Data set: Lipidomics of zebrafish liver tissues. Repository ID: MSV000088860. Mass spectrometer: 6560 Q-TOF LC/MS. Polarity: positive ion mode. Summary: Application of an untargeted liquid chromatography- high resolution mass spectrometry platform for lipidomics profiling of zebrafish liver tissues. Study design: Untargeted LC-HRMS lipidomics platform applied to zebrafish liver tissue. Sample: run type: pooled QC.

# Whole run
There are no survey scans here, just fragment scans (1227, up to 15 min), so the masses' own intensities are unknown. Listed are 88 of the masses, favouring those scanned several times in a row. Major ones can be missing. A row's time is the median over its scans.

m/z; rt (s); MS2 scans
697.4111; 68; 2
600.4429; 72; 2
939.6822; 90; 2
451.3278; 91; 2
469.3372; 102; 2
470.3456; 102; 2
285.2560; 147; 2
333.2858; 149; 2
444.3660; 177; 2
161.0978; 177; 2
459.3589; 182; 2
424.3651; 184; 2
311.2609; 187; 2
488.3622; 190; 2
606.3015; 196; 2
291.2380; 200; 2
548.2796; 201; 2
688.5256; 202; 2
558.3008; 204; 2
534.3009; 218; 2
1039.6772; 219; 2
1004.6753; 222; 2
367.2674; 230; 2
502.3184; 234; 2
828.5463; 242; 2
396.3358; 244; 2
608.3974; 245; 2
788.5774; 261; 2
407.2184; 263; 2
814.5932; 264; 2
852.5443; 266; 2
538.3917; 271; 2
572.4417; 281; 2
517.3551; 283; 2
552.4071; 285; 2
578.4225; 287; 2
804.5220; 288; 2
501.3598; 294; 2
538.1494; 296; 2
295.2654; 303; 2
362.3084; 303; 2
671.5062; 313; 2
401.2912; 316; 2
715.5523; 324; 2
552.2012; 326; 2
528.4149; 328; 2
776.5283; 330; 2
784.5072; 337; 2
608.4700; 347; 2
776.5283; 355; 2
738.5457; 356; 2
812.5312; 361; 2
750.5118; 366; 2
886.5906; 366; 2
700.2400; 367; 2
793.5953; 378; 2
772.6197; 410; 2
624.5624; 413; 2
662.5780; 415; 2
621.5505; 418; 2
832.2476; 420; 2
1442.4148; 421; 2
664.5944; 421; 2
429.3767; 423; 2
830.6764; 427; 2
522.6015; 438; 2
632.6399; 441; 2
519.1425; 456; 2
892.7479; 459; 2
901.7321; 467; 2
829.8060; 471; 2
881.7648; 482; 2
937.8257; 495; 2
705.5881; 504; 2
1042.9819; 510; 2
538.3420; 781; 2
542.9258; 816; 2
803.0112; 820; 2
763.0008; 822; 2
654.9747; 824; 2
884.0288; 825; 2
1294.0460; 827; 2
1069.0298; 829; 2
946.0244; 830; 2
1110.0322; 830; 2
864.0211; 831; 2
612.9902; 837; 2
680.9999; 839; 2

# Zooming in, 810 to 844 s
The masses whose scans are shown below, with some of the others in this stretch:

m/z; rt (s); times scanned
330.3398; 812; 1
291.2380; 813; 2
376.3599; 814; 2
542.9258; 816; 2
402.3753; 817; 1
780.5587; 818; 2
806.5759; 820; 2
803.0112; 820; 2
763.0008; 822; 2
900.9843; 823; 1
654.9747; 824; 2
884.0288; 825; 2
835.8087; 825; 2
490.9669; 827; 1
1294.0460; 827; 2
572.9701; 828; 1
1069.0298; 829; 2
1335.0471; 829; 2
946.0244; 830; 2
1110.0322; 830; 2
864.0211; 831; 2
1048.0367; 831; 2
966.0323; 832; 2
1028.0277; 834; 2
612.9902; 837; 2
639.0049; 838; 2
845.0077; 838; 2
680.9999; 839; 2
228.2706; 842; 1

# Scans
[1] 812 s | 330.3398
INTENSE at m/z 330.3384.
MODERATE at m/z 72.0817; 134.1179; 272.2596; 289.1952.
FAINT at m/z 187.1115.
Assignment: The ion is C20H44NO2+. (p = 0.96).
Peaks: 330.3384: C20H44NO2+ (precursor) | 272.2596: C16H34NO2+ (C4H10 lost) | 134.1179: C6H16NO2+ | 72.0817: C4H10N+

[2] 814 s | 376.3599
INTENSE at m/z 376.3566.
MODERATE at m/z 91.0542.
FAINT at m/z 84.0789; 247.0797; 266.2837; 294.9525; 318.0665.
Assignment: Tentative composition C25H46NO+. (p = 0.64).
Structure candidates for C25H45NO [M+H]+, most likely first: OCCCCCCCCCCCCCCCCCCNCc1ccccc1 (in silico): 7% | CCCCCCCCCCCC(O)CCCCCCNCc1ccccc1 (in silico): 3% | other: 90%
Peaks: 376.3566: C25H46NO+ (precursor) | 266.2837: C18H36N+ | 91.0542: C7H7+

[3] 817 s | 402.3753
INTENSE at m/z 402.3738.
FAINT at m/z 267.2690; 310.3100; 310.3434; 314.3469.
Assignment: The ion is C27H48NO+. (p = 0.98).
Structure candidates for C27H48NO [M]+, most likely first: 4-benzyl-4-hexadecylmorpholin-4-ium, CCCCCCCCCCCCCCCC[N+]1(Cc2ccccc2)CCOCC1: 28% | other: 72%
Peaks: 402.3738: C27H48NO+ (precursor) | 310.3100: C20H40NO+ (C7H8 lost) | 267.2690: C18H35O+

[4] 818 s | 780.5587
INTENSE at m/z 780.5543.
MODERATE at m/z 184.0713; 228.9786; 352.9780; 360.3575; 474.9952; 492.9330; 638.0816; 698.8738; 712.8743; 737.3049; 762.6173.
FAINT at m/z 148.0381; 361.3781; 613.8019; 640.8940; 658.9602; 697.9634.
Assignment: PC 36:5, C44H78NO8P, [M+H]+; phosphatidylcholine by its class-specific fragments.
Peaks: 780.5543: C44H79NO8P+ (precursor) | 148.0381: C8H6NO2+

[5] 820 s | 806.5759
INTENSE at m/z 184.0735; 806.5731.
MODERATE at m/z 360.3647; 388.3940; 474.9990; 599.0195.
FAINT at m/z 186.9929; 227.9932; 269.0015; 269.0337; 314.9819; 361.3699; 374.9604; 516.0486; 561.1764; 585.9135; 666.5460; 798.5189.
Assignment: [M+H]+ of PC 38:6, C46H80NO8P (rule-based lipid annotation).
Peaks: 806.5731: C46H81NO8P+ (precursor) | 388.3940: C27H50N+ | 184.0735: C5H15NO4P+

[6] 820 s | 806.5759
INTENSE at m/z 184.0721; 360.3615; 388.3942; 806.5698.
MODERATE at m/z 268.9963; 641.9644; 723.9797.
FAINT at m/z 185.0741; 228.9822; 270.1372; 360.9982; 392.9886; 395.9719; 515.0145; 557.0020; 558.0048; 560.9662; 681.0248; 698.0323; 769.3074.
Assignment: Lipid: PC 38:6 (C46H80NO8P, [M+H]+).
Peaks: 806.5698: C46H81NO8P+ (precursor) | 388.3942: C27H50N+ | 360.3615: C25H46N+ | 270.1372: C14H23O3P+• | 184.0721: C5H15NO4P+

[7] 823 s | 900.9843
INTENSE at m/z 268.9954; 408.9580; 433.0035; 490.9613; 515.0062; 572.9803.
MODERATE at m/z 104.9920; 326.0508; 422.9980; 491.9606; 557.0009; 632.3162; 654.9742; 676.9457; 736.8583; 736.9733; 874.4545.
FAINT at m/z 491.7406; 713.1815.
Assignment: Reads as salt cluster ion (C20H30O20ClNa12+). (p = 0.58)

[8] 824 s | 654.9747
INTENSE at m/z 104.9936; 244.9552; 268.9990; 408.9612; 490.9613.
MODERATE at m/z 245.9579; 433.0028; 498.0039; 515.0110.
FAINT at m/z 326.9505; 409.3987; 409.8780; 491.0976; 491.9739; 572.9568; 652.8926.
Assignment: Reads as salt cluster ion (C14H21O14ClNa9+). (p = 0.55)

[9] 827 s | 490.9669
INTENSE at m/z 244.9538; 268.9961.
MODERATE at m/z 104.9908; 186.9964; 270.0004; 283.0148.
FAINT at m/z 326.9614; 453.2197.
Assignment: Reads as salt cluster ion (C10H15O10ClNa7+). (p = 0.64)

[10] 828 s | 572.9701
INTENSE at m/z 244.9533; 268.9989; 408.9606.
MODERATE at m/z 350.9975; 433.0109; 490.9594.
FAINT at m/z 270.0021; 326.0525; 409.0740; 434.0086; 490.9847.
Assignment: Reads as salt cluster ion (C12H18O12ClNa8+). (p = 0.82)

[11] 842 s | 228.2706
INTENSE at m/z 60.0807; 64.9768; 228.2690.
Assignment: Tentative composition C15H34N+.

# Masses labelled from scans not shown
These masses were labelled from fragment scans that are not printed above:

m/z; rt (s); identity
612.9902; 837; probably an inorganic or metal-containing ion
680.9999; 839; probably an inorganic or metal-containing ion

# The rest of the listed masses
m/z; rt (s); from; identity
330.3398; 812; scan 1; C20H44NO2+
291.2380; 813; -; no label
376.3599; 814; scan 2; tentatively C25H46NO+
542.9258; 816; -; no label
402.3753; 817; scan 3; C27H48NO+
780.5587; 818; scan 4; PC 36:5, C44H78NO8P [M+H]+
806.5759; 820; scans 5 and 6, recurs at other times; PC 38:6, C46H80NO8P [M+H]+ (perhaps background, or a peak's tail)
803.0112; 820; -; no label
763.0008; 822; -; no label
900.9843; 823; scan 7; probably a salt cluster ion
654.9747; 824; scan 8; probably a salt cluster ion
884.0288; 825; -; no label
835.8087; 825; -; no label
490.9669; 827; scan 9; probably a salt cluster ion
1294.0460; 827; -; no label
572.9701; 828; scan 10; probably a salt cluster ion
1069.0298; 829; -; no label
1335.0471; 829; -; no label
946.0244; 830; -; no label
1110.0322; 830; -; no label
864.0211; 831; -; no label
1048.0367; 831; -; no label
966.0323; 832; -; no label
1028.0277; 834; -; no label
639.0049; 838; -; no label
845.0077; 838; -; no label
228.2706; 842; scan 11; tentatively C15H34N+